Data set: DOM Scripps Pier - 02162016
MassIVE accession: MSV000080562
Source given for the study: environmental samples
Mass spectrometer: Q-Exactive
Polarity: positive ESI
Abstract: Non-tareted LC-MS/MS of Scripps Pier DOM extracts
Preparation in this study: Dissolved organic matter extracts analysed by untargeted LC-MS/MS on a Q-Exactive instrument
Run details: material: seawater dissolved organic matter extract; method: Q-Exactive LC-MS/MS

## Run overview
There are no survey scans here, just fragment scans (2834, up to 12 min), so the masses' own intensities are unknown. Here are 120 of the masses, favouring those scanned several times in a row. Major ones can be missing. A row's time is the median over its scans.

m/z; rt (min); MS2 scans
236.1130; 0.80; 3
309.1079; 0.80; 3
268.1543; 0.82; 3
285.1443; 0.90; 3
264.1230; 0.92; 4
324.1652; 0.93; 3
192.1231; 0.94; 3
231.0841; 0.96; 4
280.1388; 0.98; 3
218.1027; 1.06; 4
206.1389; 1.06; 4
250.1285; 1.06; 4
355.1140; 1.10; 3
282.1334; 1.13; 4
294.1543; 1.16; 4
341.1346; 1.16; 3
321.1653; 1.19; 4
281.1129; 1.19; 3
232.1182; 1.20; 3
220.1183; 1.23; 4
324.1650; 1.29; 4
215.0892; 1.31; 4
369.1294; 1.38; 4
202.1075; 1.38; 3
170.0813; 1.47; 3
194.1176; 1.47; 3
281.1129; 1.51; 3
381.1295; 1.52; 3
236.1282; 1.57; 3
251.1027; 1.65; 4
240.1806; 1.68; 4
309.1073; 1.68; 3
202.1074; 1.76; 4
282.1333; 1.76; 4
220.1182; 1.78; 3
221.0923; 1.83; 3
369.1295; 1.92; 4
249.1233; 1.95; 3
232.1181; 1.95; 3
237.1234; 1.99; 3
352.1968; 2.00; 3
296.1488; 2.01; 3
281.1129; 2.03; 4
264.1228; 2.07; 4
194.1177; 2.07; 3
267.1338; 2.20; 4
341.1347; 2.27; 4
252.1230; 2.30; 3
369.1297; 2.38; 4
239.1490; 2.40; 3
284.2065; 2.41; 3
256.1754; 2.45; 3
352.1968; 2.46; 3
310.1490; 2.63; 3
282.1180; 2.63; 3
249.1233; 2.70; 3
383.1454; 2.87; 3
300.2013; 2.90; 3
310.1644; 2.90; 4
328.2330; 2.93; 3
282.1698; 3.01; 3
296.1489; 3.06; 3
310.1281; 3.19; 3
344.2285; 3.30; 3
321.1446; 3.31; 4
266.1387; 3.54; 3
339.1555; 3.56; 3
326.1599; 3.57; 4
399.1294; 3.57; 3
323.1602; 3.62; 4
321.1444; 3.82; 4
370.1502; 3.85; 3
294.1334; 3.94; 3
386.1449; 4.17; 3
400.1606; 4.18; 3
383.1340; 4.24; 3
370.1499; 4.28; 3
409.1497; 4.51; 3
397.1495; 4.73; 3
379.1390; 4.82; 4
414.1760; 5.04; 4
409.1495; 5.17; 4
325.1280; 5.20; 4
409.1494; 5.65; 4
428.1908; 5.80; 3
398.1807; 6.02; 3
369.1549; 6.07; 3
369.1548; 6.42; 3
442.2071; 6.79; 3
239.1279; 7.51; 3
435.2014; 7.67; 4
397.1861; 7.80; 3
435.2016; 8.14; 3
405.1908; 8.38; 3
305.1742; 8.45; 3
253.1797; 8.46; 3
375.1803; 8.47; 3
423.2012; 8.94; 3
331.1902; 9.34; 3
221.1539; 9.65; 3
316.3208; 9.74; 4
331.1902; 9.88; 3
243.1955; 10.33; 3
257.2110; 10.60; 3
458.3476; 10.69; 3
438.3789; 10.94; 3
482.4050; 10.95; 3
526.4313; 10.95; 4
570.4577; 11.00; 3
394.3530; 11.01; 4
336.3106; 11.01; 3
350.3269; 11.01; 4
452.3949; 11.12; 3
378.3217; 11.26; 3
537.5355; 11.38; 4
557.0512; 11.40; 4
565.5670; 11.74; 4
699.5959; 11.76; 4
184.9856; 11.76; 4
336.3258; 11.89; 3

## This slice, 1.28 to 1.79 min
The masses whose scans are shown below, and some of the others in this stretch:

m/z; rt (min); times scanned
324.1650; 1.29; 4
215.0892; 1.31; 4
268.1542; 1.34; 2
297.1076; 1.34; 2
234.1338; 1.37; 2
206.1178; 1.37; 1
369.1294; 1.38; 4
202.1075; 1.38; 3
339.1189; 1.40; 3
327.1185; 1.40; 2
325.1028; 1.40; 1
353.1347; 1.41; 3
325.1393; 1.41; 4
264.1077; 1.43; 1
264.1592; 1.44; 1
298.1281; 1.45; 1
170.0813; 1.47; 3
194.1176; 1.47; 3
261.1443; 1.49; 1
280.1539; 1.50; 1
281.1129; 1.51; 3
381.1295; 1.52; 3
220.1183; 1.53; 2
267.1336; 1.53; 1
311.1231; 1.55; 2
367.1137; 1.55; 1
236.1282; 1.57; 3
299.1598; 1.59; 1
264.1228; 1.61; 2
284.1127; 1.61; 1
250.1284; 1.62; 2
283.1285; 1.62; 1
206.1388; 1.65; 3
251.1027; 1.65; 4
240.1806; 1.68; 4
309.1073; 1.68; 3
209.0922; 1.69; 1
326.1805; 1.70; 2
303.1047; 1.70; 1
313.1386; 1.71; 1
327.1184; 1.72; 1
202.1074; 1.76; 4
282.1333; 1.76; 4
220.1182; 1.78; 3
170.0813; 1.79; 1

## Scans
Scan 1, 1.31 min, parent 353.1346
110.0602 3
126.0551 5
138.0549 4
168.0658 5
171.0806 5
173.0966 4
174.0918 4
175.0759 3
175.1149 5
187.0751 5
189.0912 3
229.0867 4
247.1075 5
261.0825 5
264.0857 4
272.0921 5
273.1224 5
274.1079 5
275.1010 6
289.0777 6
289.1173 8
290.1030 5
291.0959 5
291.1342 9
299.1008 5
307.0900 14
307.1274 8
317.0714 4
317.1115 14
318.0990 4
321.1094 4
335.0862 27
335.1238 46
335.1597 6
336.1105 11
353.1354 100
Best ion formula, uncertain: C16H21N2O7+.

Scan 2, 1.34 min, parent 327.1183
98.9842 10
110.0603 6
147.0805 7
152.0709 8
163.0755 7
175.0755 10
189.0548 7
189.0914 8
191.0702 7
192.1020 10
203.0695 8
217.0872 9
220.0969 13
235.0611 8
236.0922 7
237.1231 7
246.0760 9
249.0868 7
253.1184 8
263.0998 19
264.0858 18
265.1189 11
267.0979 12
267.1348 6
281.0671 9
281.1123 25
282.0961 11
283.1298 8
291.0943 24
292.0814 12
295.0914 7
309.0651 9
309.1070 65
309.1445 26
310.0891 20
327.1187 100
Composition C14H19N2O7+; not identified further.

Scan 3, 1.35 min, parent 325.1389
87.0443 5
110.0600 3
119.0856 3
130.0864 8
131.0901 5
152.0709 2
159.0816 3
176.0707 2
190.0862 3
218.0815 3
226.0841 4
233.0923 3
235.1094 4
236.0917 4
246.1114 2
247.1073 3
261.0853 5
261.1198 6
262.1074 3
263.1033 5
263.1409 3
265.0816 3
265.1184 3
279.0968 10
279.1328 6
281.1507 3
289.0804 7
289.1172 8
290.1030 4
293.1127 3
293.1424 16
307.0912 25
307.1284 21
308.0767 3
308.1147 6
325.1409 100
Best ion formula, uncertain: C15H21N2O6+.

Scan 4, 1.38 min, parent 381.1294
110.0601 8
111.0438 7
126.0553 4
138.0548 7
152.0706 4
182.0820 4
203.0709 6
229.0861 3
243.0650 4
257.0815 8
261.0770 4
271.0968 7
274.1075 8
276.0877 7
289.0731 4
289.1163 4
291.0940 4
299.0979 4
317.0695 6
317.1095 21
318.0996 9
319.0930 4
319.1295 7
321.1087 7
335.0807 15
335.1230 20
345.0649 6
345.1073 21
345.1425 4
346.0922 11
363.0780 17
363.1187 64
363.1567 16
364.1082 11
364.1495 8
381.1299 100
Reads as metal adduct ion.

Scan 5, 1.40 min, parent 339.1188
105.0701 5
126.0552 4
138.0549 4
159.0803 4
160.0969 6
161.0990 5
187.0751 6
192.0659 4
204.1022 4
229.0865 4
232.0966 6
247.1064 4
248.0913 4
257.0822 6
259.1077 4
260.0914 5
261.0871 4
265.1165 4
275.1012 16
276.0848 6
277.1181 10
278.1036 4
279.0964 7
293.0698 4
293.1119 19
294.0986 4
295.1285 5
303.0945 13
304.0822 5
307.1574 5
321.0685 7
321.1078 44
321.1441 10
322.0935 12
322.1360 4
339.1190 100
Ion C15H19N2O7+, likely [M+H]+ of C15H18N2O7; structure open.
Fragment ions: 105.0701 C8H9+ | 126.0552 C6H8NO2+ | 138.0549 C7H8NO2+ | 159.0803 C11H11O+ | 160.0969 C7H14NO3+ | 187.0751 C12H11O2+ | 192.0659 C10H10NO3+ | 204.1022 C12H14NO2+ | 229.0865 C14H13O3+ | 232.0966 C13H14NO3+ | 248.0913 C13H14NO4+ (C2H5NO3 lost) | 259.1077 C14H15N2O3+ (CH4O4 lost) | 260.0914 C14H14NO4+ (CH5NO3 lost) | 261.0871 C13H13N2O4+ (C2H6O3 lost) | 275.1012 C11H17NO7+• | 277.1181 C14H17N2O4+ (CH2O3 lost) | 278.1036 C14H16NO5+ (CH3NO2 lost) | 295.1285 C14H19N2O5+ (CO2 lost) | 304.0822 C15H14NO6+ (H2O + NH3 lost) | 321.1078 C15H17N2O6+ (H2O lost) | 322.0935 C15H16NO7+ (NH3 lost) | 339.1190 precursor

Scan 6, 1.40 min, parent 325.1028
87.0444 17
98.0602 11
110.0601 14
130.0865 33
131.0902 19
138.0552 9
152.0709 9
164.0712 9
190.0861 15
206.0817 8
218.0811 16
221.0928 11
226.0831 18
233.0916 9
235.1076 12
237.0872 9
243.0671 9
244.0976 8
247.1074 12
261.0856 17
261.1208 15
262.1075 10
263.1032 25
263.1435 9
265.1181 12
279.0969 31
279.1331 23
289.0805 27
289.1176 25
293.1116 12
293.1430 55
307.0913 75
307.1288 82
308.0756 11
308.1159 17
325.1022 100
Ion C14H17N2O7+, likely [M+H]+ of C14H16N2O7; structure open.

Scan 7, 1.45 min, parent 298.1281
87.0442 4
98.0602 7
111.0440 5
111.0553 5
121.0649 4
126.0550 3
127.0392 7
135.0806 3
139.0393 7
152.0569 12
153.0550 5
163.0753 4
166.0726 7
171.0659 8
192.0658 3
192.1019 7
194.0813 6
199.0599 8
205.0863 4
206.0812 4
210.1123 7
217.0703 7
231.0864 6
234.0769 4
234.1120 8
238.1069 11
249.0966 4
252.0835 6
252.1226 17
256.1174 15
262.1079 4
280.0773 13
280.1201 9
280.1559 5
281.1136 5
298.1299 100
Precursor loses C2H2O to 256.1174, CH2O2 to 252.1226, C2H4O2 to 238.1069, CH2O2 + H2O to 234.1120. By mass alone: 166.0726 C6H8N5O+, 153.0550 C8H9O3+, 139.0393 C7H7O3+, 135.0806 C9H11O+, 127.0392 C6H7O3+, 126.0550 C6H8NO2+, 121.0649 C8H9O+, 111.0553 C5H7N2O+, 111.0440 C6H7O2+, 98.0602 C5H8NO+, 87.0442 C4H7O2+.

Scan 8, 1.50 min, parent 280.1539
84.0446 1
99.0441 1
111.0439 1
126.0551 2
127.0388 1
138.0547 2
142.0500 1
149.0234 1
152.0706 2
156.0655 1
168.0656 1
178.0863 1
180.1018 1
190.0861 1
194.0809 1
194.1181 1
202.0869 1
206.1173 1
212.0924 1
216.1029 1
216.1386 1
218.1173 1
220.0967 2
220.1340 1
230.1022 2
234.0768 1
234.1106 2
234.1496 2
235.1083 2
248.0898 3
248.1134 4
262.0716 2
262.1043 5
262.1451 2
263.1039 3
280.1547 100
Best ion formula, uncertain: C15H22NO4+. This scan alone may not settle the call.
Fragment ions: 84.0446 C4H6NO+ | 99.0441 C5H7O2+ | 111.0439 C6H7O2+ | 126.0551 C6H8NO2+ | 127.0388 C6H7O3+ | 138.0547 C7H8NO2+ | 142.0500 C6H8NO3+ | 149.0234 C8H5O3+ | 152.0706 C8H10NO2+ | 156.0655 C7H10NO3+ | 168.0656 C8H10NO3+ | 178.0863 C10H12NO2+ | 180.1018 C10H14NO2+ | 190.0861 C11H12NO2+ (C4H10O2 lost) | 194.0809 C10H12NO3+ (C5H10O lost) | 194.1181 C11H16NO2+ (C4H6O2 lost) | 202.0869 C12H12NO2+ | 206.1173 C12H16NO2+ (C3H6O2 lost) | 212.0924 C10H14NO4+ (C5H8 lost) | 216.1029 C13H14NO2+ | 216.1386 C14H18NO+ (CH2O2 + H2O lost) | 218.1173 C13H16NO2+ (C2H6O2 lost) | 220.0967 C12H14NO3+ (C3H8O lost) | 220.1340 C13H18NO2+ (C2H4O2 lost) | 234.1496 C14H20NO2+ (CH2O2 lost) | 280.1547 precursor

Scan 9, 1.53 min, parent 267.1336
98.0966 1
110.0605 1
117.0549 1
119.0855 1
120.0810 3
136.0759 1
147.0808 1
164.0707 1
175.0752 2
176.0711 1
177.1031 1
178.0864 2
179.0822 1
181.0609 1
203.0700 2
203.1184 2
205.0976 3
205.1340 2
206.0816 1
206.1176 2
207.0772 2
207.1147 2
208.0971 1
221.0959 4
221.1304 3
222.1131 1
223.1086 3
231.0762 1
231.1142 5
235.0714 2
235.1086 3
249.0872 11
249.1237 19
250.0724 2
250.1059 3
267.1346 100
Ion C13H19N2O4+, likely [M+H]+ of C13H18N2O4; structure open.
Fragment ions: 98.0966 C6H12N+ | 110.0605 C6H8NO+ | 117.0549 C5H9O3+ | 119.0855 C9H11+ | 120.0810 C8H10N+ | 136.0759 C8H10NO+ | 147.0808 C10H11O+ | 164.0707 C9H10NO2+ | 175.0752 C11H11O2+ (C2H8N2O2 lost) | 176.0711 C10H10NO2+ (C3H9NO2 lost) | 177.1031 C10H13N2O+ (C3H6O3 lost) | 178.0864 C10H12NO2+ (C3H7NO2 lost) | 179.0822 C9H11N2O2+ (C4H8O2 lost) | 181.0609 C8H9N2O3+ (C5H10O lost) | 203.0700 C12H11O3+ | 203.1184 C12H15N2O+ (CH2O2 + H2O lost) | 205.0976 C11H13N2O2+ (C2H6O2 lost) | 205.1340 C12H17N2O+ (CH2O3 lost) | 206.0816 C11H12NO3+ (C2H7NO lost) | 206.1176 C12H16NO2+ (CH3NO2 lost) | 207.0772 C10H11N2O3+ (C3H8O lost) | 208.0971 C11H14NO3+ (C2H5NO lost) | 222.1131 C12H16NO3+ (CH3NO lost) | 223.1086 C11H15N2O3+ (C2H4O lost) | 235.1086 C12H15N2O3+ (CH4O lost) | 249.1237 C13H17N2O3+ (H2O lost) | 267.1346 precursor

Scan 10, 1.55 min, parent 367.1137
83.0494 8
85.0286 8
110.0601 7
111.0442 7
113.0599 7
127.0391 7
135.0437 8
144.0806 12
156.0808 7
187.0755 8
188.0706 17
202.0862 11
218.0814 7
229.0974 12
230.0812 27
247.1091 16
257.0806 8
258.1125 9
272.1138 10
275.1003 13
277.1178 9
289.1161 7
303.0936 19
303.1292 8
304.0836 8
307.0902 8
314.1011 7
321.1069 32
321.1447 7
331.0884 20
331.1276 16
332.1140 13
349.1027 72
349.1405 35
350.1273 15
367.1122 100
Best ion formula, uncertain: C16H19N2O8+.
Fragment ions: 83.0494 C5H7O+ | 85.0286 C4H5O2+ | 110.0601 C6H8NO+ | 111.0442 C6H7O2+ | 113.0599 C6H9O2+ | 127.0391 C6H7O3+ | 135.0437 C8H7O2+ | 144.0806 C10H10N+ | 156.0808 C11H10N+ | 187.0755 C12H11O2+ | 188.0706 C11H10NO2+ | 202.0862 C12H12NO2+ | 218.0814 C12H12NO3+ | 229.0974 C13H13N2O2+ | 230.0812 C13H12NO3+ | 257.0806 C15H13O4+ | 258.1125 C15H16NO3+ | 277.1178 C14H17N2O4+ (C2H2O4 lost) | 349.1027 C16H17N2O7+ (H2O lost) | 367.1122 precursor

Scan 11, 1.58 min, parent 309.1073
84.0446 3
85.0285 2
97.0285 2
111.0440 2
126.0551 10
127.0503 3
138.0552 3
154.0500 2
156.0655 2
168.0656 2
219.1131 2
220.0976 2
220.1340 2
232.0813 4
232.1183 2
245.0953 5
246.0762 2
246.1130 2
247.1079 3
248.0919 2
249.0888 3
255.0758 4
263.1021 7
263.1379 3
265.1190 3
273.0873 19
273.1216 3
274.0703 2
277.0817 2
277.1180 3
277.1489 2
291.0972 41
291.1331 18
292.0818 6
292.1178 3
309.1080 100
Ion C14H17N2O6+, likely [M+H]+ of C14H16N2O6; structure open.
Fragment ions: 84.0446 C4H6NO+ | 85.0285 C4H5O2+ | 97.0285 C5H5O2+ | 111.0440 C6H7O2+ | 126.0551 C6H8NO2+ | 127.0503 C5H7N2O2+ | 138.0552 C7H8NO2+ | 154.0500 C7H8NO3+ | 156.0655 C7H10NO3+ | 168.0656 C8H10NO3+ | 219.1131 C12H15N2O2+ (C2H2O4 lost) | 220.0976 C12H14NO3+ (C2H3NO3 lost) | 232.0813 C9H14NO6+ (C5H3N lost) | 246.0762 C13H12NO4+ (CH5NO2 lost) | 247.1079 C13H15N2O3+ (CH2O3 lost) | 248.0919 C13H14NO4+ (CH3NO2 lost) | 255.0758 C14H11N2O3+ (3 H2O lost) | 263.1021 C13H15N2O4+ (CH2O2 lost) | 265.1190 C13H17N2O4+ (CO2 lost) | 273.0873 C14H13N2O4+ (2 H2O lost) | 274.0703 C14H12NO5+ (H2O + NH3 lost) | 277.0817 C13H13N2O5+ (CH4O lost) | 291.0972 C14H15N2O5+ (H2O lost) | 292.0818 C14H14NO6+ (NH3 lost) | 309.1080 precursor

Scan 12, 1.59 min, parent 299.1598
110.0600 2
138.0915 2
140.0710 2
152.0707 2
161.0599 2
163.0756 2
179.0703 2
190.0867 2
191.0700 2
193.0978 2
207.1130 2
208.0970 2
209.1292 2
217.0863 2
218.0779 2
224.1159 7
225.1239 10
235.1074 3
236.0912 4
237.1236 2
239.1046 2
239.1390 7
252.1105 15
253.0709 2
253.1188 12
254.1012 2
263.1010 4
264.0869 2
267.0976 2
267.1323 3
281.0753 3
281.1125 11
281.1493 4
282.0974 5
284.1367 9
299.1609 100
Ion C14H23N2O5+, likely [M+H]+ of C14H22N2O5; structure open.
Fragment ions: 110.0600 C6H8NO+ | 138.0915 C8H12NO+ | 140.0710 C7H10NO2+ | 152.0707 C8H10NO2+ | 161.0599 C10H9O2+ | 163.0756 C10H11O2+ | 179.0703 C10H11O3+ | 190.0867 C11H12NO2+ | 191.0700 C11H11O3+ | 193.0978 C10H13N2O2+ | 207.1130 C11H15N2O2+ (C3H8O3 lost) | 208.0970 C11H14NO3+ (C3H9NO2 lost) | 209.1292 C11H17N2O2+ (C3H6O3 lost) | 217.0863 C13H13O3+ | 224.1159 C11H16N2O3+• | 225.1239 C11H17N2O3+ (C3H6O2 lost) | 235.1074 C12H15N2O3+ | 236.0912 C12H14NO4+ | 237.1236 C12H17N2O3+ (C2H6O2 lost) | 239.1390 C12H19N2O3+ (C2H4O2 lost) | 252.1105 C12H16N2O4+• | 253.1188 C12H17N2O4+ (C2H6O lost) | 281.1493 C14H21N2O4+ (H2O lost) | 284.1367 C13H20N2O5+• | 299.1609 precursor

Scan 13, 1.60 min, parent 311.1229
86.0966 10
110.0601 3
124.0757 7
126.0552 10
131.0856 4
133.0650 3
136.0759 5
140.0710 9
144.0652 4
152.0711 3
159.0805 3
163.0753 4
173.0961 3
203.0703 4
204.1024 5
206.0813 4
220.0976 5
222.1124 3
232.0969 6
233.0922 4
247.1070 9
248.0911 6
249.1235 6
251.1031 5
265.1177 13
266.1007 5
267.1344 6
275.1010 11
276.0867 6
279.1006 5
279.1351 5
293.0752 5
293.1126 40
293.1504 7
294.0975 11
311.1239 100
Ion C14H19N2O6+, likely [M+H]+ of C14H18N2O6; structure open.
Fragment ions: 86.0966 C5H12N+ | 110.0601 C6H8NO+ | 124.0757 C7H10NO+ | 126.0552 C6H8NO2+ | 131.0856 C10H11+ | 133.0650 C9H9O+ | 136.0759 C8H10NO+ | 140.0710 C7H10NO2+ | 144.0652 C6H10NO3+ | 152.0711 C8H10NO2+ | 159.0805 C11H11O+ | 163.0753 C10H11O2+ | 173.0961 C12H13O+ | 203.0703 C12H11O3+ | 204.1024 C12H14NO2+ | 206.0813 C11H12NO3+ | 220.0976 C12H14NO3+ (C2H5NO3 lost) | 222.1124 C12H16NO3+ (C2H3NO3 lost) | 232.0969 C13H14NO3+ (CH5NO3 lost) | 233.0922 C12H13N2O3+ (C2H6O3 lost) | 247.1070 C13H15N2O3+ (CH2O2 + H2O lost) | 248.0911 C13H14NO4+ (CH5NO2 lost) | 249.1235 C13H17N2O3+ (CH2O3 lost) | 251.1031 C12H15N2O4+ (C2H4O2 lost) | 265.1177 C13H17N2O4+ (CH2O2 lost) | 267.1344 C13H19N2O4+ (CO2 lost) | 276.0867 C14H14NO5+ (H2O + NH3 lost) | 293.1126 C14H17N2O5+ (H2O lost) | 294.0975 C14H16NO6+ (NH3 lost) | 311.1239 precursor

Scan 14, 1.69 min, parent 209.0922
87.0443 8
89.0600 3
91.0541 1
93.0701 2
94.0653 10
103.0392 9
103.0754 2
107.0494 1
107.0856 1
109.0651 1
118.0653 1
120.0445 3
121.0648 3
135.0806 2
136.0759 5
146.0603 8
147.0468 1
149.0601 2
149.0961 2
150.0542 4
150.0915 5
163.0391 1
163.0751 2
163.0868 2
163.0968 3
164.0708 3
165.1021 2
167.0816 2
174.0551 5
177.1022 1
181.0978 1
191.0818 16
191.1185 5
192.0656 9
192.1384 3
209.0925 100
Likely Kynurenine, Nc1ccccc1C(=O)CC(N)C(=O)O or a close isomer (C10H12N2O3, [M+H]+).
Chance of each structure for C10H12N2O3 [M+H]+: Kynurenine, Nc1ccccc1C(=O)CC(N)C(=O)O (0.50) | something else (0.50)
Fragment ions: 87.0443 C4H7O2+ | 89.0600 C4H9O2+ | 91.0541 C7H7+ | 93.0701 C7H9+ | 94.0653 C6H8N+ | 103.0392 C4H7O3+ | 107.0494 C7H7O+ | 107.0856 C8H11+ | 109.0651 C7H9O+ | 118.0653 C8H8N+ (C2H5NO3 lost) | 120.0445 C7H6NO+ (C3H7NO2 lost) | 121.0648 C8H9O+ (C2H4N2O2 lost) | 135.0806 C9H11O+ (CH2N2O2 lost) | 136.0759 C8H10NO+ (C2H3NO2 lost) | 146.0603 C9H8NO+ (CH5NO2 lost) | 149.0601 C9H9O2+ (CH4N2O lost) | 150.0542 C8H8NO2+ (C2H5NO lost) | 150.0915 C9H12NO+ (CHNO2 lost) | 163.0391 C9H7O3+ (CH6N2 lost) | 163.0868 C9H11N2O+ (CH2O2 lost) | 164.0708 C9H10NO2+ (CH3NO lost) | 165.1021 C9H13N2O+ (CO2 lost) | 167.0816 C8H11N2O2+ (C2H2O lost) | 174.0551 C10H8NO2+ (H2O + NH3 lost) | 181.0978 C9H13N2O2+ (CO lost) | 191.0818 C10H11N2O2+ (H2O lost) | 192.0656 C10H10NO3+ (NH3 lost) | 209.0925 precursor

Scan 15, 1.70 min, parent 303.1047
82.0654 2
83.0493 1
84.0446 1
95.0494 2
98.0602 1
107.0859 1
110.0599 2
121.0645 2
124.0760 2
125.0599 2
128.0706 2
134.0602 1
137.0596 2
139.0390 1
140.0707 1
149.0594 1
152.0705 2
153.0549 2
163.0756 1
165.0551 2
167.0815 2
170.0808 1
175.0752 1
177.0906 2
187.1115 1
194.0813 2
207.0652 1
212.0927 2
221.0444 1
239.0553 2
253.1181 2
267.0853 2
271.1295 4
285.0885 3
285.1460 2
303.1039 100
By mass alone: 167.0815 C8H11N2O2+, 153.0549 C8H9O3+, 152.0705 C8H10NO2+, 140.0707 C7H10NO2+, 139.0390 C7H7O3+, 128.0706 C6H10NO2+, 125.0599 C7H9O2+, 121.0645 C8H9O+, 110.0599 C6H8NO+, 107.0859 C8H11+, 98.0602 C5H8NO+, 95.0494 C6H7O+, 84.0446 C4H6NO+, 83.0493 C5H7O+, 82.0654 C5H8N+.

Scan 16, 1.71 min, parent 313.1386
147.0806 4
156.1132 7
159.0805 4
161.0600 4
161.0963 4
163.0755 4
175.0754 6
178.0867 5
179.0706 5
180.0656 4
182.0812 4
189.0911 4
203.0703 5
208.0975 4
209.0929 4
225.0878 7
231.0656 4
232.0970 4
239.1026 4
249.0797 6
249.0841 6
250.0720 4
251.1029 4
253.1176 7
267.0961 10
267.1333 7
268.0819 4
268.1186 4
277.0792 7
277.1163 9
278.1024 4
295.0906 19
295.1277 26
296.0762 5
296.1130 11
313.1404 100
Composition C14H21N2O6+; not identified further.
Fragment ions: 147.0806 C10H11O+ | 159.0805 C11H11O+ | 161.0600 C10H9O2+ | 161.0963 C11H13O+ | 163.0755 C10H11O2+ | 175.0754 C11H11O2+ | 178.0867 C10H12NO2+ | 179.0706 C10H11O3+ | 180.0656 C9H10NO3+ | 182.0812 C9H12NO3+ | 189.0911 C12H13O2+ | 203.0703 C12H11O3+ | 208.0975 C11H14NO3+ | 209.0929 C10H13N2O3+ | 225.0878 C10H13N2O4+ (C4H8O2 lost) | 231.0656 C13H11O4+ | 232.0970 C13H14NO3+ | 239.1026 C11H15N2O4+ (C3H6O2 lost) | 250.0720 C12H12NO5+ | 251.1029 C12H15N2O4+ (C2H6O2 lost) | 253.1176 C12H17N2O4+ (C2H4O2 lost) | 267.1333 C13H19N2O4+ (CH2O2 lost) | 268.0819 C12H14NO6+ (C2H7N lost) | 268.1186 C13H18NO5+ (CH3NO lost) | 278.1024 C14H16NO5+ (H2O + NH3 lost) | 296.1130 C14H18NO6+ (NH3 lost) | 313.1404 precursor

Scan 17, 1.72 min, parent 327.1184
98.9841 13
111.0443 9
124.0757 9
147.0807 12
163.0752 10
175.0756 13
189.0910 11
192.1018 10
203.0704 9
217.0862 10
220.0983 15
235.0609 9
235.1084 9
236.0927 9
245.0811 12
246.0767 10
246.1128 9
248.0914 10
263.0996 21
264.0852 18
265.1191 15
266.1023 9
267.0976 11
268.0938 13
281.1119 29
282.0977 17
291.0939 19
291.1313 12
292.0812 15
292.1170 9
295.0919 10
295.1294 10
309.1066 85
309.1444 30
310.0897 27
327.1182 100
Composition C14H19N2O7+; not identified further. This ion alone may not settle the call.

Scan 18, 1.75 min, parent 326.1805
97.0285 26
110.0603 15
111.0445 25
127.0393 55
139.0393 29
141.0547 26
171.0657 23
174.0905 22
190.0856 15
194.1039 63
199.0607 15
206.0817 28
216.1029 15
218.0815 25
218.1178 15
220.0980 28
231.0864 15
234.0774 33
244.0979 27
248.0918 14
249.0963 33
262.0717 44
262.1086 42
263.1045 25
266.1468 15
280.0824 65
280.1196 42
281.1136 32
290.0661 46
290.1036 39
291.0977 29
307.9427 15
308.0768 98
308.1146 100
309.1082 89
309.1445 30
Best ion formula, uncertain: C13H28NO8+. This spectrum alone may not be enough to confirm it.

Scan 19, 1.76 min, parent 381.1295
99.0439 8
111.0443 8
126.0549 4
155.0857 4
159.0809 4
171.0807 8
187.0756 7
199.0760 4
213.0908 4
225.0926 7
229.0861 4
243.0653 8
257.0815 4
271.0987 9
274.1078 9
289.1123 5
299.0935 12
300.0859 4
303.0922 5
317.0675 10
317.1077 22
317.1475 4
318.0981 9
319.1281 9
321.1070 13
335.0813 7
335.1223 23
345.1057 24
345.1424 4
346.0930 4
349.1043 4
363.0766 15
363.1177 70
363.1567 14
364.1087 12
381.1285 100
By mass alone: 155.0857 C12H11+, 126.0549 C6H8NO2+, 111.0443 C6H7O2+, 99.0439 C5H7O2+.

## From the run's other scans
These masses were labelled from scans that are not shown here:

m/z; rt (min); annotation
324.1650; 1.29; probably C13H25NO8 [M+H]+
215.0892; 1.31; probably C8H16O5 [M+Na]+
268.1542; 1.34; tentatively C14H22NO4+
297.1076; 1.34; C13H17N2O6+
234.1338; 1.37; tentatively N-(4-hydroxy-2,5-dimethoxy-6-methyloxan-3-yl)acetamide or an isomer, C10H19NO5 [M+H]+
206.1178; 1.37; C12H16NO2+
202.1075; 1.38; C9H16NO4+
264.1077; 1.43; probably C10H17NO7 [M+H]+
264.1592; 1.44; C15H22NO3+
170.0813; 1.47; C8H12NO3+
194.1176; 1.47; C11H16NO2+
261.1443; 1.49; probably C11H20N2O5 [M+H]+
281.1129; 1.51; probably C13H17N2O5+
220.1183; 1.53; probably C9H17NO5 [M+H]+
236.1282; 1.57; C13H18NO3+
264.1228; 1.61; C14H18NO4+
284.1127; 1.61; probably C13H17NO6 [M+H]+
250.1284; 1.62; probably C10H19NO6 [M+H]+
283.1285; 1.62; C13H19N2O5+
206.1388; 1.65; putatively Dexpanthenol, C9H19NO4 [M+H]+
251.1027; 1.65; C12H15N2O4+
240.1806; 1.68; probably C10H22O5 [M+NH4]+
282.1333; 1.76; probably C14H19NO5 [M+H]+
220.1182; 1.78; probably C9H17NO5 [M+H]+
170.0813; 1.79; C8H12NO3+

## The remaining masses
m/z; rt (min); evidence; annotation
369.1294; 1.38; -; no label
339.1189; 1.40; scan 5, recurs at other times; probably C15H18N2O7 [M+H]+ (perhaps background, or a peak's tail)
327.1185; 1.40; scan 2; probably C14H19N2O7+
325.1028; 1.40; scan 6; probably C14H16N2O7 [M+H]+
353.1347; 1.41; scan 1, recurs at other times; tentatively C16H21N2O7+ (perhaps background, or a peak's tail)
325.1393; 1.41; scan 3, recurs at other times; tentatively C15H21N2O6+ (perhaps background, or a peak's tail)
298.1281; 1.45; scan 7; no label
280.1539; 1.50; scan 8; tentatively C15H22NO4+
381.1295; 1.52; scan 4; probably a metal adduct ion
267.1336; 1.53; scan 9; probably C13H18N2O4 [M+H]+
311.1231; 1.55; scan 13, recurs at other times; probably C14H18N2O6 [M+H]+ (perhaps background, or a peak's tail)
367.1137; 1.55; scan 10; tentatively C16H19N2O8+
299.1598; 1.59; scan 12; probably C14H22N2O5 [M+H]+
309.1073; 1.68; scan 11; probably C14H16N2O6 [M+H]+
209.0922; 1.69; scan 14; likely Kynurenine or an isomer, C10H12N2O3 [M+H]+
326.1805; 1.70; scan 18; tentatively C13H28NO8+
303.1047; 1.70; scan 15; no label
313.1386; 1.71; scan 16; C14H21N2O6+
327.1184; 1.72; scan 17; probably C14H19N2O7+
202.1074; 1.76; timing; probably [M+H-H2O]+ of the molecule that gives 220.1182 (C9H17NO5)

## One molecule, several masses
- At 1.78 min, 2 masses probably come from one molecule, C9H17NO5: 220.1182 [M+H]+ and 202.1074 [M+H-H2O]+.